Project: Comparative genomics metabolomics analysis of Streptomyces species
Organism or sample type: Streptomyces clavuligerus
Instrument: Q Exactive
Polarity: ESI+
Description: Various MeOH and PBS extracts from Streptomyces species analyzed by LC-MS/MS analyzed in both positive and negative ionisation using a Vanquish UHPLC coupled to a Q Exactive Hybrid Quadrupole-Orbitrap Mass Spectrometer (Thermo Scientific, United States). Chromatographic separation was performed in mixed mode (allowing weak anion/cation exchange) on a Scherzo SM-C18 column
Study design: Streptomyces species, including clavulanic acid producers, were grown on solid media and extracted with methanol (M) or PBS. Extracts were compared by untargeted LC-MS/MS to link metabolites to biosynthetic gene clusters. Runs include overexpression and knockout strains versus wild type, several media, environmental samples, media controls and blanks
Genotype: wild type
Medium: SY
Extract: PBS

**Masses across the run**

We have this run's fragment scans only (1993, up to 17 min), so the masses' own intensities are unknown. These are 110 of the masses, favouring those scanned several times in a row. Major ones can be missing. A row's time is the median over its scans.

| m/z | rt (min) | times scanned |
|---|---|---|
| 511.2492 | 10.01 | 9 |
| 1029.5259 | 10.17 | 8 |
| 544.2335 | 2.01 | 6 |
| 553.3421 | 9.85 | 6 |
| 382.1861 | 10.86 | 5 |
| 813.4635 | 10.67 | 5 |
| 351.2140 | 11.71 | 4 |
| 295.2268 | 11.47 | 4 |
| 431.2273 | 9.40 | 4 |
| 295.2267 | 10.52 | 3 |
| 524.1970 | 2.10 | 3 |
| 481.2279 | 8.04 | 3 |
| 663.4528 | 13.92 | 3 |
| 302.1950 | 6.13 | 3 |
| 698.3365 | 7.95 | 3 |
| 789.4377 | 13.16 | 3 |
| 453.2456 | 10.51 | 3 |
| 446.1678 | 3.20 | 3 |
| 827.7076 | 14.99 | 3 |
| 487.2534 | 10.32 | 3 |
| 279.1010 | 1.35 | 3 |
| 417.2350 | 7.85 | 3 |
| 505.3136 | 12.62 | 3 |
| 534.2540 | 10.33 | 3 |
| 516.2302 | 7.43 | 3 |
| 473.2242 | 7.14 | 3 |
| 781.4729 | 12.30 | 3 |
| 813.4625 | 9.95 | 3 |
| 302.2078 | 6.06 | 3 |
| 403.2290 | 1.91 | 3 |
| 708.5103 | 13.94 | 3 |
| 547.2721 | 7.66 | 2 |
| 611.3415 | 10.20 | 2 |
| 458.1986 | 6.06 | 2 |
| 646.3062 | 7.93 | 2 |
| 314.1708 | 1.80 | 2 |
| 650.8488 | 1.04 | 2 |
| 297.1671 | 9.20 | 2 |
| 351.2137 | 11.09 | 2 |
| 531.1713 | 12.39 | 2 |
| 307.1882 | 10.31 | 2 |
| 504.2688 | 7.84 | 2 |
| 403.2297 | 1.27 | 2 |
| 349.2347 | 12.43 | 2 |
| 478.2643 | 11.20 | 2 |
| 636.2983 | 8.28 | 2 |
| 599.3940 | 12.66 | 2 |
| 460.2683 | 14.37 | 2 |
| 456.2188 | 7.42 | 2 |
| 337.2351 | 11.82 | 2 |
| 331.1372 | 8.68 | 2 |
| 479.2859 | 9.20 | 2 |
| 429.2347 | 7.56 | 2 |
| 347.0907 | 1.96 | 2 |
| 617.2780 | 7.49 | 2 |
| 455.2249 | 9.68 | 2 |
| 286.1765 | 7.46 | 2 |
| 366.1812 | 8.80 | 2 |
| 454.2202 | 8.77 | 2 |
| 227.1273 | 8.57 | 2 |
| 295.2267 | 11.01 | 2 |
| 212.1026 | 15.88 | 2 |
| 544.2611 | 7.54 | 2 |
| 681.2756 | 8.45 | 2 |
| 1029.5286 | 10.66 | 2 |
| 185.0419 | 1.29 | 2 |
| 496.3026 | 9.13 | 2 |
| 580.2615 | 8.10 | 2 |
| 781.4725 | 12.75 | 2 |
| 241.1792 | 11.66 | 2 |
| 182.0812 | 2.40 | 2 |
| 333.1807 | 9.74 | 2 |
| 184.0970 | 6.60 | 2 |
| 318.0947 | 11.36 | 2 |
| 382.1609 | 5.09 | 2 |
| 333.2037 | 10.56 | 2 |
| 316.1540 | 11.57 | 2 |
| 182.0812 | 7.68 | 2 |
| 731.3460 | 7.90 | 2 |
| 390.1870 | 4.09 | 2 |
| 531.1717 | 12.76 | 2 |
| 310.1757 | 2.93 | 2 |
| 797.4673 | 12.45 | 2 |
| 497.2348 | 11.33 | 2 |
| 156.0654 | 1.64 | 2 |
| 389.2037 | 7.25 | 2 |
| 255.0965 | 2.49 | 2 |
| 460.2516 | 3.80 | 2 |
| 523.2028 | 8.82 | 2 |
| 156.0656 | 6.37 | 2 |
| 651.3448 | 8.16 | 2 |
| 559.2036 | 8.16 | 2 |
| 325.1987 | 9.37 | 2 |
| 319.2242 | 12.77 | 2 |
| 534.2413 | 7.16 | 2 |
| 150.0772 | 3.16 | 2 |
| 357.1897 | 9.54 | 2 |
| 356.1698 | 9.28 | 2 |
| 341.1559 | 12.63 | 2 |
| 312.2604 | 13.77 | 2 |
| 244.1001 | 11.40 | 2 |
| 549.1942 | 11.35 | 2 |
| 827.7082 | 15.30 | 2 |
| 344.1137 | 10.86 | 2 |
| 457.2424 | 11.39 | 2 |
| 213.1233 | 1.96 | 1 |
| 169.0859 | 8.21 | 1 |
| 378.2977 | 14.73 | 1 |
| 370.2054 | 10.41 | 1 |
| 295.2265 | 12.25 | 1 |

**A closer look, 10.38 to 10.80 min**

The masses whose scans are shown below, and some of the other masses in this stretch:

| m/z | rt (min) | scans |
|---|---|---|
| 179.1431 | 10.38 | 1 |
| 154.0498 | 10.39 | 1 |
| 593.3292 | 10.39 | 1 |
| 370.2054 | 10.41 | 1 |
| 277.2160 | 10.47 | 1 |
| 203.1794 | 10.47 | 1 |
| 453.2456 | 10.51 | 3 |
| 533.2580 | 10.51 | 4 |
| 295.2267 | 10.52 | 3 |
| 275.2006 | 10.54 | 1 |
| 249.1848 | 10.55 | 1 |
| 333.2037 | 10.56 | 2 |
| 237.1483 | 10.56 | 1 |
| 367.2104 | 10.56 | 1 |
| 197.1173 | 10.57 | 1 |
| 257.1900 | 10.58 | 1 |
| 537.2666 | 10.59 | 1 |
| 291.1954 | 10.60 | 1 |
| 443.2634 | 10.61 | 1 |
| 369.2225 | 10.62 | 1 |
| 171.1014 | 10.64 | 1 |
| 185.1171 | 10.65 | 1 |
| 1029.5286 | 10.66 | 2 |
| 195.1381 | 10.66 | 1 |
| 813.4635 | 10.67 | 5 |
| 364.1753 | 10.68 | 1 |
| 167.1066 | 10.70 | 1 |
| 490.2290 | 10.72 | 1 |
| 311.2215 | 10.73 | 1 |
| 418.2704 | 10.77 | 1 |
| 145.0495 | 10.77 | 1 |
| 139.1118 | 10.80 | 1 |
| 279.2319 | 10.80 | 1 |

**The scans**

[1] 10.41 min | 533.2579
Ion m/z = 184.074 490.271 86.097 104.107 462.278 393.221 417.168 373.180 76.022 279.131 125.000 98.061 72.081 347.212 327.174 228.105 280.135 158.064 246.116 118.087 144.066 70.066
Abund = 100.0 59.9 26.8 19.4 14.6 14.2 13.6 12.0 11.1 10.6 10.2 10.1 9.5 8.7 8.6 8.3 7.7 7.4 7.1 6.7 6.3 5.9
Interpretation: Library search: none. No confident formula. Fragments with one fitting formula: 144.066 C6H10NO3+, 118.087 C5H12NO2+, 104.107 C5H14NO+, 98.061 C5H8NO+, 86.097 C5H12N+, 72.081 C4H10N+. Possible markers: 104.107 (choline).

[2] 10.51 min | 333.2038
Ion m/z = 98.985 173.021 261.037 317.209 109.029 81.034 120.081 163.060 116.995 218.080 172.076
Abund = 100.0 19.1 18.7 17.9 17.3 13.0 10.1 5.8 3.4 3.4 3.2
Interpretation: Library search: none. Tentative formulas, best first: C18H30NaO4+ 0.13. Fragments with one fitting formula: 163.060 C6H11O5+, 120.081 C8H10N+, 109.029 C6H5O2+, 81.034 C5H5O+.

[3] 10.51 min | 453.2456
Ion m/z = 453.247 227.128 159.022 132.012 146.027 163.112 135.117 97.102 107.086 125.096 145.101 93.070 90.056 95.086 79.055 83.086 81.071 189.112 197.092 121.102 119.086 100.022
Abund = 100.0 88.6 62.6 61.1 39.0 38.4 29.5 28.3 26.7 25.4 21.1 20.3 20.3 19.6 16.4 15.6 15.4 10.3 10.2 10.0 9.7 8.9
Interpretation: Ion formula probably C22H38NaO8+. The call may need more than this one scan.
Fragment ions: 79.055: C6H7+; 81.071: C6H9+; 83.086: C6H11+; 93.070: C7H9+; 95.086: C7H11+; 97.102: C7H13+; 107.086: C8H11+; 119.086: C9H11+; 121.102: C9H13+; 125.096: C8H13O+; 135.117: C10H15+; 145.101: C11H13+; 163.112: C11H15O+; 189.112: C9H17O4+; 227.128: C12H19O4+; 453.247: C22H38NaO8+ (precursor)

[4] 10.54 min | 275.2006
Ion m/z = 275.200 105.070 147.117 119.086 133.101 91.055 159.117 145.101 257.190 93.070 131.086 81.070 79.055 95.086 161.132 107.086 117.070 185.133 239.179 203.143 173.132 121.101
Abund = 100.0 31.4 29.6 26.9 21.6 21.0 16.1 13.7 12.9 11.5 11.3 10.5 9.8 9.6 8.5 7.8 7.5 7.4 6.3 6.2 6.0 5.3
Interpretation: The ion is C18H27O2+. Likely class: Fatty Acyls.
Fragment ions: 79.055: C6H7+; 81.070: C6H9+; 91.055: C7H7+; 93.070: C7H9+; 95.086: C7H11+; 105.070: C8H9+; 107.086: C8H11+; 117.070: C9H9+; 119.086: C9H11+; 121.101: C9H13+; 131.086: C10H11+; 133.101: C10H13+; 145.101: C11H13+; 147.117: C11H15+; 159.117: C12H15+; 161.132: C12H17+; 173.132: C13H17+; 185.133: C14H17+ (C4H10O2 lost); 203.143: C14H19O+ (C4H8O lost); 239.179: C18H23+ (2 H2O lost); 257.190: C18H25O+ (H2O lost); 275.200: C18H27O2+ (precursor)

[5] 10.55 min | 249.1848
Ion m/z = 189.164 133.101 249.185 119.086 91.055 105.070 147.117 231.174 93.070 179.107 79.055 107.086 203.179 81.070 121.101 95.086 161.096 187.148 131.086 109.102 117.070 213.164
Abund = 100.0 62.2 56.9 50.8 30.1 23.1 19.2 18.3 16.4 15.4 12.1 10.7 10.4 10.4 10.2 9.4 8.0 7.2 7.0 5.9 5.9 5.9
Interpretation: The ion is C16H25O2+.
Fragment ions: 79.055: C6H7+; 81.070: C6H9+; 91.055: C7H7+; 93.070: C7H9+; 95.086: C7H11+; 105.070: C8H9+; 107.086: C8H11+; 109.102: C8H13+; 117.070: C9H9+; 119.086: C9H11+; 121.101: C9H13+; 131.086: C10H11+; 133.101: C10H13+; 147.117: C11H15+; 161.096: C11H13O+ (C5H12O lost); 179.107: C11H15O2+ (C5H10 lost); 187.148: C14H19+ (C2H6O2 lost); 189.164: C14H21+ (C2H4O2 lost); 203.179: C15H23+ (CH2O2 lost); 213.164: C16H21+ (2 H2O lost); 231.174: C16H23O+ (H2O lost); 249.185: C16H25O2+ (precursor)

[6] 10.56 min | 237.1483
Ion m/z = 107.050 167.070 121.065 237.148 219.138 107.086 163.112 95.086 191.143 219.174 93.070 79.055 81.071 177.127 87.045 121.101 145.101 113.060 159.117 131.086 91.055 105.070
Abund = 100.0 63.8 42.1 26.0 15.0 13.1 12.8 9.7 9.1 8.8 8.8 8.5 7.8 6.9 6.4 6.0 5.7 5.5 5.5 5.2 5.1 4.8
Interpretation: Likely formula C14H20O3 ([M+H]+, ion C14H21O3+).
Fragment ions: 79.055: C6H7+; 81.071: C6H9+; 87.045: C4H7O2+; 91.055: C7H7+; 93.070: C7H9+; 95.086: C7H11+; 105.070: C8H9+; 107.050: C7H7O+; 107.086: C8H11+; 113.060: C6H9O2+; 121.065: C8H9O+; 121.101: C9H13+; 131.086: C10H11+; 145.101: C11H13+ (C3H8O3 lost); 159.117: C12H15+ (C2H6O3 lost); 163.112: C11H15O+ (C3H6O2 lost); 167.070: C9H11O3+ (C5H10 lost); 177.127: C12H17O+ (C2H4O2 lost); 191.143: C13H19O+ (CH2O2 lost); 219.138: C14H19O2+ (H2O lost); 237.148: C14H21O3+ (precursor)

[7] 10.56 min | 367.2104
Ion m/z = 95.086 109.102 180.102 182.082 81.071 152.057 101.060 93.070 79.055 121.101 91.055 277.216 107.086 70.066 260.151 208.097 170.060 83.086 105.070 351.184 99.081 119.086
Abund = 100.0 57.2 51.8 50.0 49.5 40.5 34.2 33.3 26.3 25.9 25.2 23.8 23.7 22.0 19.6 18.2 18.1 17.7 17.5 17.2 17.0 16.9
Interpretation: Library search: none. No confident formula. Fragments with one fitting formula: 121.101 C9H13+, 119.086 C9H11+, 109.102 C8H13+, 107.086 C8H11+, 105.070 C8H9+, 101.060 C5H9O2+, 99.081 C6H11O+, 95.086 C7H11+, 93.070 C7H9+, 91.055 C7H7+, 83.086 C6H11+, 81.071 C6H9+, 79.055 C6H7+. Possible markers: 91.055 (benzyl or tropylium).

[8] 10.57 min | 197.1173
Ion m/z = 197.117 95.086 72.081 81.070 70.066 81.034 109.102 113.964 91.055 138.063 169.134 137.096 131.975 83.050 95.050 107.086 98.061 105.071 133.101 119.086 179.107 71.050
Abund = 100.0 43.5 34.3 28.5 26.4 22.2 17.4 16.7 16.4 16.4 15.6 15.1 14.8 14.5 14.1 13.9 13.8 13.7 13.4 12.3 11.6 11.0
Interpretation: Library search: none. No confident formula. Precursor loses H2O to 179.107, C2H4O2 to 137.096, CH2O2 + H2O to 133.101. Fragments with one fitting formula: 137.096 C9H13O+, 133.101 C10H13+, 119.086 C9H11+, 109.102 C8H13+, 107.086 C8H11+, 105.071 C8H9+, 95.086 C7H11+, 95.050 C6H7O+, 91.055 C7H7+, 83.050 C5H7O+, 81.070 C6H9+, 81.034 C5H5O+, 71.050 C4H7O+. Possible markers: 91.055 (benzyl or tropylium).

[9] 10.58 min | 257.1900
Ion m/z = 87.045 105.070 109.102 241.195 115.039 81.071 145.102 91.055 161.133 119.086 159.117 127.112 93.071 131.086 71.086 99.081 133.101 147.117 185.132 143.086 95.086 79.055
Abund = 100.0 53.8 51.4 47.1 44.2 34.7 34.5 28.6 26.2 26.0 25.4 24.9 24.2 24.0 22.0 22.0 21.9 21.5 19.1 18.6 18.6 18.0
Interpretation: The ion is C18H25O+.
Fragment ions: 71.086: C5H11+; 79.055: C6H7+; 81.071: C6H9+; 91.055: C7H7+; 93.071: C7H9+; 95.086: C7H11+; 99.081: C6H11O+; 105.070: C8H9+; 109.102: C8H13+; 119.086: C9H11+; 127.112: C8H15O+; 131.086: C10H11+; 133.101: C10H13+; 143.086: C11H11+; 145.102: C11H13+; 147.117: C11H15+; 159.117: C12H15+ (C6H10O lost); 161.133: C12H17+ (C6H8O lost)

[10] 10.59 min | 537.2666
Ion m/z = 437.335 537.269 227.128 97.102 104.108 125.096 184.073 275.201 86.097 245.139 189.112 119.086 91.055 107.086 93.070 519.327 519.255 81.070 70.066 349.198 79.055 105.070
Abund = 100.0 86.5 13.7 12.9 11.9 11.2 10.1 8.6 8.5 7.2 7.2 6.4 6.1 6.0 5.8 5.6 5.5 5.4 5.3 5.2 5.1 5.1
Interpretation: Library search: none. No confident formula. Fragments with one fitting formula: 125.096 C8H13O+, 119.086 C9H11+, 107.086 C8H11+, 105.070 C8H9+, 104.108 C5H14NO+, 93.070 C7H9+, 91.055 C7H7+, 86.097 C5H12N+, 81.070 C6H9+, 70.066 C4H8N+.

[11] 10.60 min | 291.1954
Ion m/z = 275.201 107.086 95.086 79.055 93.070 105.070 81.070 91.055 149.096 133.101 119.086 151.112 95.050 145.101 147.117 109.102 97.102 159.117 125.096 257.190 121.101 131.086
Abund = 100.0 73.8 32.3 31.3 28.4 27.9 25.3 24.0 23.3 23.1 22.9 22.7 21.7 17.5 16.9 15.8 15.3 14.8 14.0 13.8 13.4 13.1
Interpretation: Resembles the [M+H-2H2O]+ spectrum of FA 18:2;O3 (m/z 293.2111); the precursor differs by -H2. (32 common, 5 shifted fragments) Ion formula C18H27O3+. Treat the relationship as a lead only.
Fragment ions: 79.055: C6H7+; 81.070: C6H9+; 91.055: C7H7+; 93.070: C7H9+; 95.050: C6H7O+; 95.086: C7H11+; 97.102: C7H13+; 105.070: C8H9+; 107.086: C8H11+; 109.102: C8H13+; 119.086: C9H11+; 121.101: C9H13+; 125.096: C8H13O+; 131.086: C10H11+; 133.101: C10H13+; 145.101: C11H13+; 147.117: C11H15+; 149.096: C10H13O+; 151.112: C10H15O+; 159.117: C12H15+

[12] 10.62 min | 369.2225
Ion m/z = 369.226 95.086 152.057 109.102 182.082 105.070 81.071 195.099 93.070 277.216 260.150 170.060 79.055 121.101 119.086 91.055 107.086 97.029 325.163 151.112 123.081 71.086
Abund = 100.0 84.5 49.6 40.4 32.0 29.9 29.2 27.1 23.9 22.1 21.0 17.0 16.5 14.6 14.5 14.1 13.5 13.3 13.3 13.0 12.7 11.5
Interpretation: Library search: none. No confident formula. Fragments with one fitting formula: 151.112 C10H15O+, 123.081 C8H11O+, 121.101 C9H13+, 119.086 C9H11+, 109.102 C8H13+, 107.086 C8H11+, 105.070 C8H9+, 97.029 C5H5O2+, 95.086 C7H11+, 93.070 C7H9+, 91.055 C7H7+, 81.071 C6H9+. Possible markers: 91.055 (benzyl or tropylium).

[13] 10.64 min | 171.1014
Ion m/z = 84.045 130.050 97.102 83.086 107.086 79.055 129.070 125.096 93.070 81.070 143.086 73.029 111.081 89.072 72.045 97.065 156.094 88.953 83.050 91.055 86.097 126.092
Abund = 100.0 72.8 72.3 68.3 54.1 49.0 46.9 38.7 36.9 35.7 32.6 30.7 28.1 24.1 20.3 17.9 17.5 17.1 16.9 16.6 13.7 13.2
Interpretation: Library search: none. No confident formula. Precursor loses CH2O2 to 125.096, C2H4O2 to 111.081, CH2O2 + H2O to 107.086, C2H2O3 to 97.102. Fragments with one fitting formula: 126.092 C7H12NO+, 125.096 C8H13O+, 111.081 C7H11O+, 107.086 C8H11+, 97.102 C7H13+, 97.065 C6H9O+, 93.070 C7H9+, 83.086 C6H11+, 83.050 C5H7O+, 81.070 C6H9+, 79.055 C6H7+.

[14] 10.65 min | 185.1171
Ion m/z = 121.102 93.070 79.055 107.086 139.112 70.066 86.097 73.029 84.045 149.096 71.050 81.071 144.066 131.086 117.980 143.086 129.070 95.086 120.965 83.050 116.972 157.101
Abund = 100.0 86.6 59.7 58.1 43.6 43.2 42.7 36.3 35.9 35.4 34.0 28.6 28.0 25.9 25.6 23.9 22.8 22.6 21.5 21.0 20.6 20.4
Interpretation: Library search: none. No confident formula. Precursor loses 2 H2O to 149.096, CH2O2 to 139.112, 3 H2O to 131.086, CH2O2 + H2O to 121.102. Fragments with one fitting formula: 139.112 C9H15O+, 121.102 C9H13+, 107.086 C8H11+, 95.086 C7H11+, 93.070 C7H9+, 81.071 C6H9+, 79.055 C6H7+.

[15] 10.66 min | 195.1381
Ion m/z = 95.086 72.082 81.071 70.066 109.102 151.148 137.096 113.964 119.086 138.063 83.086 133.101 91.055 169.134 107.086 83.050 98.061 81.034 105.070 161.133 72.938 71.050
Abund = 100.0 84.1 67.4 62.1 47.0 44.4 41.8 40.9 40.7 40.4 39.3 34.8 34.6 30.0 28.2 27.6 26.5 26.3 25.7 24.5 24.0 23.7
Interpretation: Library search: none. No confident formula. Precursor loses CO2 to 151.148. Fragments with one fitting formula: 161.133 C12H17+, 151.148 C11H19+, 137.096 C9H13O+, 133.101 C10H13+, 119.086 C9H11+, 109.102 C8H13+, 107.086 C8H11+, 105.070 C8H9+, 95.086 C7H11+, 91.055 C7H7+, 83.086 C6H11+, 81.071 C6H9+. Possible markers: 91.055 (benzyl or tropylium).

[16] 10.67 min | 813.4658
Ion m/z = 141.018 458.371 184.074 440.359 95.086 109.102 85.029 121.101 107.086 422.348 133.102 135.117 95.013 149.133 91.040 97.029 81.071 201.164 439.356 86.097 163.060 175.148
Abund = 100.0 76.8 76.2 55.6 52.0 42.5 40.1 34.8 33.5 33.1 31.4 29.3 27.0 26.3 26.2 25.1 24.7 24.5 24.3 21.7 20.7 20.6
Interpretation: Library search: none. No confident formula. Fragments with one fitting formula: 149.133 C11H17+, 141.018 C6H5O4+, 135.117 C10H15+, 133.102 C10H13+, 121.101 C9H13+, 109.102 C8H13+, 107.086 C8H11+, 97.029 C5H5O2+, 95.086 C7H11+, 95.013 C5H3O2+, 91.040 C3H7O3+, 86.097 C5H12N+, 81.071 C6H9+.

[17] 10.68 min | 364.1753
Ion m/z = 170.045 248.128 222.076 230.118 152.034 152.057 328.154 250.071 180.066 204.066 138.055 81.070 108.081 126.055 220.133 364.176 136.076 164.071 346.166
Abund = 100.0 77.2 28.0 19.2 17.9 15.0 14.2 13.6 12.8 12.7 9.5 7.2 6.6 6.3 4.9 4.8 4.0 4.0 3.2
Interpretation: The ion is C19H26NO6+.
Fragment ions: 81.070: C6H9+; 108.081: C7H10N+; 126.055: C6H8NO2+; 136.076: C8H10NO+; 138.055: C7H8NO2+; 152.034: C7H6NO3+; 170.045: C7H8NO4+; 180.066: C9H10NO3+; 204.066: C11H10NO3+; 220.133: C13H18NO2+; 222.076: C11H12NO4+; 230.118: C14H16NO2+; 248.128: C14H18NO3+; 250.071: C12H12NO5+; 328.154: C19H22NO4+ (2 H2O lost); 364.176: C19H26NO6+ (precursor)

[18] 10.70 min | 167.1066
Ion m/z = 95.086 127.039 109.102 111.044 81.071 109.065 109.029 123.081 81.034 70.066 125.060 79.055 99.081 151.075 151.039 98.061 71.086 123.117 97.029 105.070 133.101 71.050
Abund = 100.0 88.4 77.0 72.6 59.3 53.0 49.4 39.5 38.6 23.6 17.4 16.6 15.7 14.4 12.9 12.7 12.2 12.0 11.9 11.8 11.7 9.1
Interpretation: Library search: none. No confident formula. Precursor loses C3H6 to 125.060, CO2 to 123.117, C4H8 to 111.044. Fragments with one fitting formula: 133.101 C10H13+, 125.060 C7H9O2+, 123.117 C9H15+, 123.081 C8H11O+, 111.044 C6H7O2+, 109.102 C8H13+, 109.065 C7H9O+, 109.029 C6H5O2+, 105.070 C8H9+, 99.081 C6H11O+, 98.061 C5H8NO+, 97.029 C5H5O2+, 95.086 C7H11+, 81.071 C6H9+, 81.034 C5H5O+, 79.055 C6H7+.

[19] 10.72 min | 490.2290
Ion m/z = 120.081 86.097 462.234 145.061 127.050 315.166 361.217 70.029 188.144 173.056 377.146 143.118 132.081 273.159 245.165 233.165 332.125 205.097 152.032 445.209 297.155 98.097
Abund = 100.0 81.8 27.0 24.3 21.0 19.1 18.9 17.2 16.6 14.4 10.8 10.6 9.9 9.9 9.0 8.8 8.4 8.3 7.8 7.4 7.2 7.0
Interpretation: Ion formula probably C23H32N5O7+.
Fragment ions: 70.029: C3H4NO+; 86.097: C5H12N+; 98.097: C6H12N+; 120.081: C8H10N+; 127.050: C5H7N2O2+; 132.081: C9H10N+; 143.118: C7H15N2O+; 145.061: C5H9N2O3+; 173.056: C6H9N2O4+; 188.144: C13H18N+; 205.097: C11H13N2O2+; 233.165: C14H21N2O+; 245.165: C15H21N2O+; 297.155: C13H21N4O4+; 315.166: C13H23N4O5+; 332.125: C16H18N3O5+; 377.146: C17H21N4O6+; 445.209: C22H29N4O6+ (CH3NO lost)

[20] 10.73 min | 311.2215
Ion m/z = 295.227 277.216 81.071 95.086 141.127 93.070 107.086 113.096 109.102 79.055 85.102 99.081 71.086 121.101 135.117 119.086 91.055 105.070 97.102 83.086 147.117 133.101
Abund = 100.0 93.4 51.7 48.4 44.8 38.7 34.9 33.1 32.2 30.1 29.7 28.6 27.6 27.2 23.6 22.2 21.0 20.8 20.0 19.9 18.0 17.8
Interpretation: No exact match. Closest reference: FA 18:3;O ([M+H]+ 295.2268), shifted by +15.9949 (+O). (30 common, 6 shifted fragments) Formula C18H30O4, [M+H]+. Treat the relationship as a lead only.
Fragment ions: 71.086: C5H11+; 79.055: C6H7+; 81.071: C6H9+; 83.086: C6H11+; 85.102: C6H13+; 91.055: C7H7+; 93.070: C7H9+; 95.086: C7H11+; 97.102: C7H13+; 99.081: C6H11O+; 105.070: C8H9+; 107.086: C8H11+; 109.102: C8H13+; 113.096: C7H13O+; 119.086: C9H11+; 121.101: C9H13+; 133.101: C10H13+; 135.117: C10H15+; 147.117: C11H15+

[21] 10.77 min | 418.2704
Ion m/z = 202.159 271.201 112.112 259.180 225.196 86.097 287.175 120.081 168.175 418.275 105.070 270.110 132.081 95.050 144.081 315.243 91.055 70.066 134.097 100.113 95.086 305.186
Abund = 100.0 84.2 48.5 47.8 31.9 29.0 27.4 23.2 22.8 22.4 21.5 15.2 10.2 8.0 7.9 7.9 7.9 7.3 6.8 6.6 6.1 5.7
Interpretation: Ion formula probably C23H36N3O4+. Likely class: Carboxylic acids and derivatives.
Fragment ions: 70.066: C4H8N+; 86.097: C5H12N+; 91.055: C7H7+; 95.050: C6H7O+; 95.086: C7H11+; 100.113: C6H14N+; 105.070: C8H9+; 112.112: C7H14N+; 120.081: C8H10N+; 132.081: C9H10N+; 134.097: C9H12N+; 144.081: C10H10N+; 168.175: C11H22N+; 202.159: C14H20N+; 225.196: C13H25N2O+; 259.180: C16H23N2O+; 271.201: C14H27N2O3+; 305.186: C17H25N2O3+; 315.243: C20H31N2O+; 418.275: C23H36N3O4+ (precursor)
Ranked candidates for C23H35N3O4 [M+H]+: CCC(C)C(N)C(=O)NCC1CCC(C(=O)NC(Cc2ccccc2)C(=O)O)CC1, p=43%; other, p=57%

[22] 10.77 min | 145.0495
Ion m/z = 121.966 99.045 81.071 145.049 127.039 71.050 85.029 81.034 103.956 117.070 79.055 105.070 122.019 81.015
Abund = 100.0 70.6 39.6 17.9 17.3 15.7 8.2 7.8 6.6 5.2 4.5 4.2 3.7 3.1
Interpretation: The ion is C6H9O4+.

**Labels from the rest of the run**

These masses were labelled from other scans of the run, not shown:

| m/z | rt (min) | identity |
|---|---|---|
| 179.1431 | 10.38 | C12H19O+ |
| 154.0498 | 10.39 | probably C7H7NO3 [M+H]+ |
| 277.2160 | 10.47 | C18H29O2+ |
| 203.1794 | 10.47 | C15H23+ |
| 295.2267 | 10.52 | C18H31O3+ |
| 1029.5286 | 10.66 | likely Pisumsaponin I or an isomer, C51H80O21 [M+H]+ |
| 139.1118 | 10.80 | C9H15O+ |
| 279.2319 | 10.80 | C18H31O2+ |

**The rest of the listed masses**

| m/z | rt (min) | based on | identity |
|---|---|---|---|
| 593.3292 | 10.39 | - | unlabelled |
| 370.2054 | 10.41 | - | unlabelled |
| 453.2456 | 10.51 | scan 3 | tentatively C22H38NaO8+ |
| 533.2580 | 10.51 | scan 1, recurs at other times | unlabelled (perhaps background, or a peak's tail) |
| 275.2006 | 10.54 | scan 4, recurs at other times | C18H27O2+ (perhaps background, or a peak's tail) |
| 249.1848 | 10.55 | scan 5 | C16H25O2+ |
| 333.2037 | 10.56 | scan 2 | unlabelled |
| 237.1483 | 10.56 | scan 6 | probably C14H20O3 [M+H]+ |
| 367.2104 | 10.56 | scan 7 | unlabelled |
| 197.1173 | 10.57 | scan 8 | unlabelled |
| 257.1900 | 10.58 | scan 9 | C18H25O+ |
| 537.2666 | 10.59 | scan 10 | unlabelled |
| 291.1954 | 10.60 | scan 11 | C18H27O3+ |
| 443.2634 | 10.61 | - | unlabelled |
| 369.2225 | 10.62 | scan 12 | unlabelled |
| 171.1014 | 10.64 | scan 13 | unlabelled |
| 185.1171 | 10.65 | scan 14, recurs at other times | unlabelled (perhaps background, or a peak's tail) |
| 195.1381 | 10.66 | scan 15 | unlabelled |
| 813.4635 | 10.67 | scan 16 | unlabelled |
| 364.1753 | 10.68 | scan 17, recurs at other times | C19H26NO6+ (perhaps background, or a peak's tail) |
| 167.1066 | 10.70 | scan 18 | unlabelled |
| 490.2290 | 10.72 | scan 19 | tentatively C23H32N5O7+ |
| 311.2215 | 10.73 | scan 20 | probably C18H30O4 [M+H]+ |
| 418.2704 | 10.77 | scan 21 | tentatively C23H36N3O4+ |
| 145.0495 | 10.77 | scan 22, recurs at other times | probably C6H9O4+ (perhaps background, or a peak's tail) |